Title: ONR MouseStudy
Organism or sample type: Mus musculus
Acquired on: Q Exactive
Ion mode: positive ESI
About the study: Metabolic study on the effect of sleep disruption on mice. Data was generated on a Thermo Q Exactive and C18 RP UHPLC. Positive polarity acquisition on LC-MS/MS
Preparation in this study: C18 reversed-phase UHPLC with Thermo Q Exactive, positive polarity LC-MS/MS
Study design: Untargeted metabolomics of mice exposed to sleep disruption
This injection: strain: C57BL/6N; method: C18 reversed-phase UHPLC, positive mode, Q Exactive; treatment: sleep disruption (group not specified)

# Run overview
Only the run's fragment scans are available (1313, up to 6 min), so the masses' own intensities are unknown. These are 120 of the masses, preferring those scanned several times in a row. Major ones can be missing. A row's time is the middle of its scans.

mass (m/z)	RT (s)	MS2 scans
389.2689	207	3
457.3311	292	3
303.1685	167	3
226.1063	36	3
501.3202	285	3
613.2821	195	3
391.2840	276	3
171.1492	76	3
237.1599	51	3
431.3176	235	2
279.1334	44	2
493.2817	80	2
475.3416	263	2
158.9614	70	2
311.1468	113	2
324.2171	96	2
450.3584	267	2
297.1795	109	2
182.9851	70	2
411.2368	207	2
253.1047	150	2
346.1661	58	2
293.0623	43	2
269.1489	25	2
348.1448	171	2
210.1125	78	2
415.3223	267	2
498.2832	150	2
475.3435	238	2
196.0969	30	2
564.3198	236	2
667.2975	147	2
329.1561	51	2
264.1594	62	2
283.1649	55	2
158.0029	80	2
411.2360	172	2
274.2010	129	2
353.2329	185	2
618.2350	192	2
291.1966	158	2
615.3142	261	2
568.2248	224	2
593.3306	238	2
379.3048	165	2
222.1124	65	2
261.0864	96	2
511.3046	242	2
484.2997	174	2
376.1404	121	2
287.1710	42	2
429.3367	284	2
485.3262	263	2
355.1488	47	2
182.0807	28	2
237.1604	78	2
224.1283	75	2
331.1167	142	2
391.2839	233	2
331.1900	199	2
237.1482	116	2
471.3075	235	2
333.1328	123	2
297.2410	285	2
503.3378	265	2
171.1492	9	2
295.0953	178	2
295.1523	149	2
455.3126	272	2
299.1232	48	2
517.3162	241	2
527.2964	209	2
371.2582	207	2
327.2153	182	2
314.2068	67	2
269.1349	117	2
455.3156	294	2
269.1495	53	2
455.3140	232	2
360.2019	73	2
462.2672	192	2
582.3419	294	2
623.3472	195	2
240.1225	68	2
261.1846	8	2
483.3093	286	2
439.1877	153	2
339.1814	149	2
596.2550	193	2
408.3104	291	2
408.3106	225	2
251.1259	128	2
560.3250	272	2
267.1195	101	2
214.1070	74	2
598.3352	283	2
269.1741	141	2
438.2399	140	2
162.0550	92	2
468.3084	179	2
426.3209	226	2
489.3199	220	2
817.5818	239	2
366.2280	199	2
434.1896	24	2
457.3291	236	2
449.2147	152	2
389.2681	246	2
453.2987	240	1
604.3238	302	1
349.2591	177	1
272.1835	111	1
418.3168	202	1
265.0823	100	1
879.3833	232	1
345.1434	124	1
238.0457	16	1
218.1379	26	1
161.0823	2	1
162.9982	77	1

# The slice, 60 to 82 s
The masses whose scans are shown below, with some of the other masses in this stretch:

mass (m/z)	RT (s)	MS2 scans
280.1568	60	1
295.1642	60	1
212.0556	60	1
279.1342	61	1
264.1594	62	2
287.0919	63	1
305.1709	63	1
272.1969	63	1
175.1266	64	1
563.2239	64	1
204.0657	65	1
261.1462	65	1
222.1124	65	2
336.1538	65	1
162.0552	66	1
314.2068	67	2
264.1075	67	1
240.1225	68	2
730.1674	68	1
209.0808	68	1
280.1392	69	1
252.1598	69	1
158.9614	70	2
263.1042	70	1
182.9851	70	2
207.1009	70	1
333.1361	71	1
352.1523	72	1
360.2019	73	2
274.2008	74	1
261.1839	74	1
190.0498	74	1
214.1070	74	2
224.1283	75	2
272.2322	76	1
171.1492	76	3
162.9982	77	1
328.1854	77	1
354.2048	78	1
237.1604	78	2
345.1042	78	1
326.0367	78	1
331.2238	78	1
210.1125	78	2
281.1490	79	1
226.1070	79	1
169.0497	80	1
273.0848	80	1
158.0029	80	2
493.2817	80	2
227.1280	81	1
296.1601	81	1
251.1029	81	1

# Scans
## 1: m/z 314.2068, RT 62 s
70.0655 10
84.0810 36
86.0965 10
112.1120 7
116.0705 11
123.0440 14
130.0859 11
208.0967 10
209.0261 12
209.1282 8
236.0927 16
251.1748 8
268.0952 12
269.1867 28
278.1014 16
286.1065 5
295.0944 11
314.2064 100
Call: Composition C15H28N3O4+; not identified further. A better scan would help confirm this.
Fragment ions:
m/z 70.0655 C4H8N+
m/z 84.0810 C5H10N+
m/z 86.0965 C5H12N+
m/z 112.1120 C7H14N+
m/z 116.0705 C5H10NO2+
m/z 123.0440 C7H7O2+
m/z 130.0859 C6H12NO2+
m/z 209.1282 C11H17N2O2+
m/z 251.1748 C14H23N2O2+ loss of CH5NO2
m/z 269.1867 C14H25N2O3+ loss of CH3NO
m/z 314.2064 C15H28N3O4+ (precursor)

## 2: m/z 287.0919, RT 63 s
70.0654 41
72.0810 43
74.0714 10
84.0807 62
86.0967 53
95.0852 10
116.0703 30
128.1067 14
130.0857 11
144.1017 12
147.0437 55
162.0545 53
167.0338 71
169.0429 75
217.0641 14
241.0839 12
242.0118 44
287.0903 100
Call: Fragments with one fitting formula: 116.0703 C5H10NO2+, 86.0967 C5H12N+, 84.0807 C5H10N+, 74.0714 C2H8N3+, 72.0810 C4H10N+, 70.0654 C4H8N+. Formula candidates: C9H15N6O3S+, score 0.09. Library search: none.

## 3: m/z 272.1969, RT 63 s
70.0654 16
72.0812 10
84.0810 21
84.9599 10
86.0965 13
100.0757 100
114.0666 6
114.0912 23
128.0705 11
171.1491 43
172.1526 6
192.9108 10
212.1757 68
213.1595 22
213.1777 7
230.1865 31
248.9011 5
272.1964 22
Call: Tentatively N-[4-[3-acetamidopropyl(acetyl)amino]butyl]acetamide, CC(=O)NCCCCN(CCCNC(C)=O)C(C)=O (C13H25N3O3, [M+H]+).
Fragment ions:
m/z 70.0654 C4H8N+
m/z 72.0812 C4H10N+
m/z 84.0810 C5H10N+
m/z 86.0965 C5H12N+
m/z 100.0757 C5H10NO+
m/z 114.0666 C4H8N3O+
m/z 114.0912 C6H12NO+
m/z 128.0705 C6H10NO2+
m/z 171.1491 C9H19N2O+
m/z 212.1757 C11H22N3O+ loss of C2H4O2
m/z 213.1595 C11H21N2O2+ loss of C2H5NO
m/z 230.1865 C11H24N3O2+ loss of C2H2O
m/z 272.1964 C13H26N3O3+ (precursor)
Structure candidates for C13H25N3O3 [M+H]+, most likely first:
0.55 N-[4-[3-acetamidopropyl(acetyl)amino]butyl]acetamide, CC(=O)NCCCCN(CCCNC(C)=O)C(C)=O
0.45 other

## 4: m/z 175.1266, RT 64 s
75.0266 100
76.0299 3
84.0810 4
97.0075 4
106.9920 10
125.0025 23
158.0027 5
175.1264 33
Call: Likely formula C8H18N2S ([M+H]+, ion C8H19N2S+).
Fragment ions:
m/z 75.0266 C3H7S+
m/z 175.1264 C8H19N2S+ (precursor)
Structure candidates for C8H18N2S [M+H]+, most likely first:
0.39 N-(2-methylsulfanylethyl)piperidin-4-amine, CSCCNC1CCNCC1
0.61 other

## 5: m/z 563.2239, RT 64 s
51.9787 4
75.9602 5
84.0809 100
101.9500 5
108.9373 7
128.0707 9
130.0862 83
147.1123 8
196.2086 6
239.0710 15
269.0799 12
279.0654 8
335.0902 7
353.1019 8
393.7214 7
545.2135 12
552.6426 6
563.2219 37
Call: Best ion formula, uncertain: C27H35N2O11+.
Fragment ions:
m/z 84.0809 C5H10N+
m/z 128.0707 C6H10NO2+
m/z 130.0862 C6H12NO2+
m/z 147.1123 C6H15N2O2+
m/z 239.0710 C15H11O3+
m/z 269.0799 C16H13O4+
m/z 279.0654 C17H11O4+
m/z 353.1019 C20H17O6+
m/z 545.2135 C27H33N2O10+ loss of H2O
m/z 563.2219 C27H35N2O11+ (precursor)

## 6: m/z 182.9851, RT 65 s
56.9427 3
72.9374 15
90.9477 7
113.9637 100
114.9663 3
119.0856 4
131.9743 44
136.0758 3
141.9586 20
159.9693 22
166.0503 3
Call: Reads as inorganic or metal-containing ion.

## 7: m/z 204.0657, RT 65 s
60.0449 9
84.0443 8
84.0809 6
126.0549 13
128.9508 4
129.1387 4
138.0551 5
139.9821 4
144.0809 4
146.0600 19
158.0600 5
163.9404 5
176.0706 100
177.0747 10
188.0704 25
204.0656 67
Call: Likely formula C11H9NO3 ([M+H]+, ion C11H10NO3+).
Fragment ions:
m/z 84.0443 C4H6NO+
m/z 138.0551 C7H8NO2+ loss of C4H2O
m/z 146.0600 C9H8NO+ loss of C2H2O2
m/z 158.0600 C10H8NO+ loss of CH2O2
m/z 176.0706 C10H10NO2+ loss of CO
m/z 204.0656 C11H10NO3+ (precursor)

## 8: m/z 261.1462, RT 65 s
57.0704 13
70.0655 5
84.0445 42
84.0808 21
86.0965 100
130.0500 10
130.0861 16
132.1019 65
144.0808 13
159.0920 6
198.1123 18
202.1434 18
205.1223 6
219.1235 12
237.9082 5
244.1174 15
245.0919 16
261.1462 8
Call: Fragments with one fitting formula: 130.0500 C5H8NO3+, 86.0965 C5H12N+, 84.0808 C5H10N+, 84.0445 C4H6NO+, 70.0655 C4H8N+, 57.0704 C4H9+. Formula: undetermined. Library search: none.

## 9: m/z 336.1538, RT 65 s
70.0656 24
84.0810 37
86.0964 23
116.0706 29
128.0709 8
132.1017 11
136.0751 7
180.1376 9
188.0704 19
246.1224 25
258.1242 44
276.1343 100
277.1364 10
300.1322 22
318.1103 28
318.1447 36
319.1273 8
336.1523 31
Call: Likely formula C16H21N3O5 ([M+H]+, ion C16H22N3O5+). A better scan would help confirm this.
Fragment ions:
m/z 70.0656 C4H8N+
m/z 84.0810 C5H10N+
m/z 86.0964 C5H12N+
m/z 116.0706 C5H10NO2+
m/z 128.0709 C6H10NO2+
m/z 132.1017 C6H14NO2+
m/z 136.0751 C8H10NO+
m/z 180.1376 C11H18NO+
m/z 188.0704 C11H10NO2+
m/z 246.1224 C13H16N3O2+ loss of C3H6O3
m/z 258.1242 C14H16N3O2+ loss of C2H6O3
m/z 276.1343 C14H18N3O3+ loss of C2H4O2
m/z 318.1447 C16H20N3O4+ loss of H2O
m/z 319.1273 C16H19N2O5+ loss of NH3
m/z 336.1523 C16H22N3O5+ (precursor)

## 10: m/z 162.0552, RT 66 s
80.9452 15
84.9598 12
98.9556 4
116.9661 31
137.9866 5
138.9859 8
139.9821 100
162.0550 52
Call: Probably not a sample metabolite as such: magnesium adduct ion, MgC3H12N3OS+.

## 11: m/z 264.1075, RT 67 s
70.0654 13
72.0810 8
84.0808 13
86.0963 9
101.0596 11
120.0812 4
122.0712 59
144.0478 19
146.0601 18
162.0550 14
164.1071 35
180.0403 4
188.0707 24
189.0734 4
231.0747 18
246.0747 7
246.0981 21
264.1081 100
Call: Best ion formula, uncertain: C11H14N5O3+.
Fragment ions:
m/z 70.0654 C4H8N+
m/z 72.0810 C4H10N+
m/z 84.0808 C5H10N+
m/z 101.0596 C5H9O2+
m/z 120.0812 C8H10N+
m/z 122.0712 C6H8N3+
m/z 146.0601 C9H8NO+
m/z 162.0550 C9H8NO2+
m/z 180.0403 C7H6N3O3+ loss of C4H8N2
m/z 231.0747 C10H9N5O2+•
m/z 246.0747 C11H10N4O3+•
m/z 246.0981 C11H12N5O2+ loss of H2O
m/z 264.1081 C11H14N5O3+ (precursor)

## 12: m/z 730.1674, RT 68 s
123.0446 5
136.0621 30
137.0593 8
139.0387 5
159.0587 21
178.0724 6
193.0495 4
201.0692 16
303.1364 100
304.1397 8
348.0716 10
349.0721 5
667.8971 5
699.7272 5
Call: [M+H]+ of C23H37N7O14P2S, probably 3'-dephospho-acetyl-coenzyme A, CC(=O)SCCNC(=O)CCNC(=O)C(O)C(C)(C)COP(=O)(O)OP(=O)(O)OCC1OC(n2cnc3c(N)ncnc32)C(O)C1O.
Fragment ions:
m/z 123.0446 C7H7O2+
m/z 136.0621 C5H6N5+ protonated adenine
m/z 159.0587 C6H11N2OS+
m/z 178.0724 C7H8N5O+
Structure candidates for C23H37N7O14P2S [M+H]+, most likely first:
0.71 3'-dephospho-acetyl-coenzyme A, CC(=O)SCCNC(=O)CCNC(=O)C(O)C(C)(C)COP(=O)(O)OP(=O)(O)OCC1OC(n2cnc3c(N)ncnc32)C(O)C1O
0.29 other

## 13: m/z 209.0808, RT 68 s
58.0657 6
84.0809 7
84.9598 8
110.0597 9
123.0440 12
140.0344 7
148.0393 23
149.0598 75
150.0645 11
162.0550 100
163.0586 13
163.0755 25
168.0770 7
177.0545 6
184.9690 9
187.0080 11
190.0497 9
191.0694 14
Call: Likely formula C11H12O4 ([M+H]+, ion C11H13O4+).

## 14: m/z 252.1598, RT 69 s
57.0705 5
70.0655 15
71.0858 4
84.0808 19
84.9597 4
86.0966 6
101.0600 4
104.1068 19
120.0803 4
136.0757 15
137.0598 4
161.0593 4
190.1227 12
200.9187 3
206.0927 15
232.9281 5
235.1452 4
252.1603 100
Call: Likely formula C14H21NO3 ([M+H]+, ion C14H22NO3+). A better scan would help confirm this.
Fragment ions:
m/z 57.0705 C4H9+
m/z 70.0655 C4H8N+
m/z 71.0858 C5H11+
m/z 84.0808 C5H10N+
m/z 86.0966 C5H12N+
m/z 101.0600 C5H9O2+
m/z 104.1068 C5H14NO+
m/z 120.0803 C8H10N+
m/z 136.0757 C8H10NO+
m/z 137.0598 C8H9O2+
m/z 190.1227 C12H16NO+ loss of C2H6O2
m/z 206.0927 C12H14O3+•
m/z 252.1603 C14H22NO3+ (precursor)

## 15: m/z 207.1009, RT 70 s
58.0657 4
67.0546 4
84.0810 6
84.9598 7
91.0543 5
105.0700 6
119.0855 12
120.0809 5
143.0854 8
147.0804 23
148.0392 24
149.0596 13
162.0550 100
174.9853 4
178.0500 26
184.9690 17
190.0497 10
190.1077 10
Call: Composition C12H15O3+; not identified further. Much of the strong signal is not assigned to this ion.

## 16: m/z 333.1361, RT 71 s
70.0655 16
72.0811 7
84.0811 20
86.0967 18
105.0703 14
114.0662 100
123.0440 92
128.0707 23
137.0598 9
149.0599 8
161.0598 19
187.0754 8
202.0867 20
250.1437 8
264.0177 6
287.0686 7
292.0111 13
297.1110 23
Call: Fragments with one fitting formula: 128.0707 C6H10NO2+, 105.0703 C8H9+, 86.0967 C5H12N+, 84.0811 C5H10N+, 72.0811 C4H10N+, 70.0655 C4H8N+. Formula: undetermined. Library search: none.

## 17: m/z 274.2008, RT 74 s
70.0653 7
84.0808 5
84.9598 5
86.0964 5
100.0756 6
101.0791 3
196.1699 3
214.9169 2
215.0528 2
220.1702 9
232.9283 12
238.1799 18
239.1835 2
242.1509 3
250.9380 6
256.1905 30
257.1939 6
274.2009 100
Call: Likely formula C14H27NO4 ([M+H]+, ion C14H28NO4+).
Fragment ions:
m/z 70.0653 C4H8N+
m/z 84.0808 C5H10N+
m/z 86.0964 C5H12N+
m/z 100.0756 C5H10NO+
m/z 196.1699 C12H22NO+ loss of C2H6O3
m/z 220.1702 C14H22NO+ loss of 3 H2O
m/z 238.1799 C14H24NO2+ loss of 2 H2O
m/z 256.1905 C14H26NO3+ loss of H2O
m/z 274.2009 C14H28NO4+ (precursor)

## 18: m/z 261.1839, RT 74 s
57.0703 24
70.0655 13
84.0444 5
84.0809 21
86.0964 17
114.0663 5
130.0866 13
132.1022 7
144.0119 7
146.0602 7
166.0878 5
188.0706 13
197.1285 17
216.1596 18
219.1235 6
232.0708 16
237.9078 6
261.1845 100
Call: Fragments with one fitting formula: 86.0964 C5H12N+, 84.0809 C5H10N+, 70.0655 C4H8N+, 57.0703 C4H9+. Formula: undetermined. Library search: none.

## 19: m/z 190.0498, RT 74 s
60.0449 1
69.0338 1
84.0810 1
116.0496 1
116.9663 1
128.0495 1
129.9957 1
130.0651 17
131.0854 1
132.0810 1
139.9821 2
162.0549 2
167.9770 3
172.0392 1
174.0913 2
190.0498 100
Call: [M+H]+ of C10H7NO3, probably Kynurenic acid, O=C(O)c1cc(=O)c2ccccc2[nH]1. Class: Quinolines and derivatives. A better scan would help confirm this.
Fragment ions:
m/z 69.0338 C4H5O+
m/z 116.0496 C8H6N+ loss of C2H2O3
m/z 128.0495 C9H6N+ loss of CH2O3
m/z 162.0549 C9H8NO2+ loss of CO
m/z 172.0392 C10H6NO2+ loss of H2O
m/z 190.0498 C10H8NO3+ (precursor)
Structure candidates for C10H7NO3 [M+H]+, most likely first:
0.78 Kynurenic acid, O=C(O)c1cc(=O)c2ccccc2[nH]1
0.22 other

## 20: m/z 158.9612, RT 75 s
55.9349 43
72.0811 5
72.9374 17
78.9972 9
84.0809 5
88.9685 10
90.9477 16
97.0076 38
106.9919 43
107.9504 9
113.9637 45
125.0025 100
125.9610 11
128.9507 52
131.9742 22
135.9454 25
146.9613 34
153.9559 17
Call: Reads as inorganic or metal-containing ion.

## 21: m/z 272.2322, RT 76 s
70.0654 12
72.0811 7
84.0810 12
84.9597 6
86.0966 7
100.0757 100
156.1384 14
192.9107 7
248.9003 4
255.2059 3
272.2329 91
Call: Likely formula C14H29N3O2 ([M+H]+, ion C14H30N3O2+).
Fragment ions:
m/z 70.0654 C4H8N+
m/z 72.0811 C4H10N+
m/z 84.0810 C5H10N+
m/z 86.0966 C5H12N+
m/z 100.0757 C5H10NO+
m/z 156.1384 C9H18NO+
m/z 272.2329 C14H30N3O2+ (precursor)

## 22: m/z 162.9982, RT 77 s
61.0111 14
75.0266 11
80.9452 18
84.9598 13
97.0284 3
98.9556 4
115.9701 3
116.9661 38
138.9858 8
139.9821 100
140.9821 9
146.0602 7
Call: Reads as inorganic or metal-containing ion.

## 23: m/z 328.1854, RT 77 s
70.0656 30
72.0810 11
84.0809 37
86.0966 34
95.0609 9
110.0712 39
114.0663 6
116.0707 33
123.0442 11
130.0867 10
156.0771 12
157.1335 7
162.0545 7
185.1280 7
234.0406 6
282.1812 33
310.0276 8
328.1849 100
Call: Likely formula C15H25N3O5 ([M+H]+, ion C15H26N3O5+).
Fragment ions:
m/z 70.0656 C4H8N+
m/z 72.0810 C4H10N+
m/z 84.0809 C5H10N+
m/z 86.0966 C5H12N+
m/z 95.0609 C5H7N2+
m/z 110.0712 C5H8N3+
m/z 114.0663 C4H8N3O+
m/z 116.0707 C5H10NO2+
m/z 123.0442 C7H7O2+
m/z 130.0867 C6H12NO2+
m/z 156.0771 C6H10N3O2+
m/z 157.1335 C8H17N2O+
m/z 162.0545 C9H8NO2+
m/z 185.1280 C9H17N2O2+
m/z 282.1812 C14H24N3O3+ loss of CH2O2
m/z 328.1849 C15H26N3O5+ (precursor)

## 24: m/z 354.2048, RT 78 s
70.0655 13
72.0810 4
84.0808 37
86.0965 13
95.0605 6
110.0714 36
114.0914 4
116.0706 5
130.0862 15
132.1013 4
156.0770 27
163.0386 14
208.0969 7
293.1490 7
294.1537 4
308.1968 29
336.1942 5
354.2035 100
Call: Likely formula C17H27N3O5 ([M+H]+, ion C17H28N3O5+).
Fragment ions:
m/z 70.0655 C4H8N+
m/z 72.0810 C4H10N+
m/z 84.0808 C5H10N+
m/z 86.0965 C5H12N+
m/z 95.0605 C5H7N2+
m/z 110.0714 C5H8N3+
m/z 114.0914 C6H12NO+
m/z 116.0706 C5H10NO2+
m/z 130.0862 C6H12NO2+
m/z 132.1013 C6H14NO2+
m/z 156.0770 C6H10N3O2+
m/z 163.0386 C9H7O3+
m/z 208.0969 C11H14NO3+
m/z 293.1490 C15H21N2O4+ loss of C2H7NO
m/z 308.1968 C16H26N3O3+ loss of CH2O2
m/z 354.2035 C17H28N3O5+ (precursor)

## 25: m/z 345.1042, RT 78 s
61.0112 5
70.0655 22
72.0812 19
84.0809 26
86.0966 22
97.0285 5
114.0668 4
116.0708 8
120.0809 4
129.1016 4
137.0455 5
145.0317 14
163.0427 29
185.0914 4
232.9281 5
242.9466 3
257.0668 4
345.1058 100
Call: Fragments with one fitting formula: 120.0809 C8H10N+, 116.0708 C5H10NO2+, 86.0966 C5H12N+, 84.0809 C5H10N+, 72.0812 C4H10N+, 70.0655 C4H8N+. Formula: undetermined. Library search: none.

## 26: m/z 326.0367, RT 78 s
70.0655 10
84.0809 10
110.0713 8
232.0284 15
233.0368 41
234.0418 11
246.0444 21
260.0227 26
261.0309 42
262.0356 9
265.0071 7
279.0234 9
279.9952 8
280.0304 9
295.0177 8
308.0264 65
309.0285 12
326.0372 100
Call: [M+H]+ of C11H11N5O3S2, probably Urothion, CSc1c(C(O)CO)sc2nc3nc(N)[nH]c(=O)c3nc12.
Fragment ions:
m/z 70.0655 C4H8N+
m/z 110.0713 C5H8N3+
m/z 232.0284 C9H6N5OS+ loss of C2H6O2S
m/z 246.0444 C10H8N5OS+ loss of CH4O2S
m/z 260.0227 C10H6N5O2S+
m/z 261.0309 C10H7N5O2S+•
m/z 265.0071 C9H7N5OS2+•
m/z 279.0234 C10H9N5OS2+•
m/z 279.9952 C9H6N5O2S2+ loss of C2H6O
m/z 295.0177 C10H9N5O2S2+•
m/z 308.0264 C11H10N5O2S2+ loss of H2O
m/z 326.0372 C11H12N5O3S2+ (precursor)
Structure candidates for C11H11N5O3S2 [M+H]+, most likely first:
0.77 Urothion, CSc1c(C(O)CO)sc2nc3nc(N)[nH]c(=O)c3nc12
0.23 other

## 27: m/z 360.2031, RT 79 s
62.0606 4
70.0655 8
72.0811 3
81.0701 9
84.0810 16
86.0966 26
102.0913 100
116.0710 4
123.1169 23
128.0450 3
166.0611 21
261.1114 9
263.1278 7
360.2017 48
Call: Likely formula C17H29NO7 ([M+H]+, ion C17H30NO7+).
Fragment ions:
m/z 70.0655 C4H8N+
m/z 81.0701 C6H9+
m/z 84.0810 C5H10N+
m/z 86.0966 C5H12N+
m/z 102.0913 C5H12NO+
m/z 123.1169 C9H15+
m/z 261.1114 C15H17O4+
m/z 263.1278 C15H19O4+
m/z 360.2017 C17H30NO7+ (precursor)
Structure candidates for C17H29NO7 [M+H]+, most likely first:
0.13 CC1(C)CC(OC(=O)CC(CC(=O)O)C(=O)O)CC(C)(C)N1CCO (in silico)
0.87 other

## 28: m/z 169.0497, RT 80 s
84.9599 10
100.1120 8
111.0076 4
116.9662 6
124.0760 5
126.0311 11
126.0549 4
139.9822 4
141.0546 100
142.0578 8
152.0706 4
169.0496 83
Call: Composition C8H9O4+; not identified further. Class: Organooxygen compounds. May be an in-source fragment.
Fragment ions:
m/z 111.0076 C5H3O3+ loss of C3H6O
m/z 126.0311 C6H6O3+•
m/z 141.0546 C7H9O3+ loss of CO
m/z 169.0496 C8H9O4+ (precursor)

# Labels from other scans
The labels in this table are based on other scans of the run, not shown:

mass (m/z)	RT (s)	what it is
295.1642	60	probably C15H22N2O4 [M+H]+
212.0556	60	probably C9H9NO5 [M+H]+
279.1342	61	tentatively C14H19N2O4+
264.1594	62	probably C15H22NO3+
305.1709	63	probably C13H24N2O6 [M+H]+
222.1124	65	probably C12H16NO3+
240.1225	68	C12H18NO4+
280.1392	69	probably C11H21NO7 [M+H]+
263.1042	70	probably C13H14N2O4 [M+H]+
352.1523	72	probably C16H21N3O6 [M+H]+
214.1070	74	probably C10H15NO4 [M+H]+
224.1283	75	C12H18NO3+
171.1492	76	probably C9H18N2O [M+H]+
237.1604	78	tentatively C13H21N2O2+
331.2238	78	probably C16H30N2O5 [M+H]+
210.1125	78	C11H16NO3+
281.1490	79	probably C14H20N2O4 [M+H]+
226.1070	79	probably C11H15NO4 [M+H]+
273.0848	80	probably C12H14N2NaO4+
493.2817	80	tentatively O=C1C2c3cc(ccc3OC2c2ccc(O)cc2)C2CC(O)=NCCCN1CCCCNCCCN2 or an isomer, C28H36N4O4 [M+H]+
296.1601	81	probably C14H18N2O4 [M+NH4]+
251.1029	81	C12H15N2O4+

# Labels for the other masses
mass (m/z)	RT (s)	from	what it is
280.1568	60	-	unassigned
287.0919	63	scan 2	unassigned
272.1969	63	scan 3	tentatively N-[4-[3-acetamidopropyl(acetyl)amino]butyl]acetamide, C13H25N3O3 [M+H]+
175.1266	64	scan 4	probably C8H18N2S [M+H]+
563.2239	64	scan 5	tentatively C27H35N2O11+
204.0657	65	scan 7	probably C11H9NO3 [M+H]+
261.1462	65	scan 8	unassigned
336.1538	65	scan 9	probably C16H21N3O5 [M+H]+
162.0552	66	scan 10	probably a magnesium adduct ion
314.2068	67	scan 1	probably C15H28N3O4+
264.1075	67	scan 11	tentatively C11H14N5O3+
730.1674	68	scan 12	likely 3'-dephospho-acetyl-coenzyme A, C23H37N7O14P2S [M+H]+
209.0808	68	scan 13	probably C11H12O4 [M+H]+
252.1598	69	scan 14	probably C14H21NO3 [M+H]+
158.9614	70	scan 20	probably an inorganic or metal-containing ion
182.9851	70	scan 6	probably an inorganic or metal-containing ion
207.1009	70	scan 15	probably C12H15O3+ (the spectrum may be mixed)
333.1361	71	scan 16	unassigned
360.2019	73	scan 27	probably C17H29NO7 [M+H]+
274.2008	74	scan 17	probably C14H27NO4 [M+H]+
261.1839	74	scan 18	unassigned
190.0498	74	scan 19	likely Kynurenic acid, C10H7NO3 [M+H]+
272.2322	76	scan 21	probably C14H29N3O2 [M+H]+
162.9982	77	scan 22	probably an inorganic or metal-containing ion
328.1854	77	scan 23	probably C15H25N3O5 [M+H]+
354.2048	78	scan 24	probably C17H27N3O5 [M+H]+
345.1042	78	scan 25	unassigned
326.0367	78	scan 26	likely Urothion, C11H11N5O3S2 [M+H]+
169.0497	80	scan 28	C8H9O4+
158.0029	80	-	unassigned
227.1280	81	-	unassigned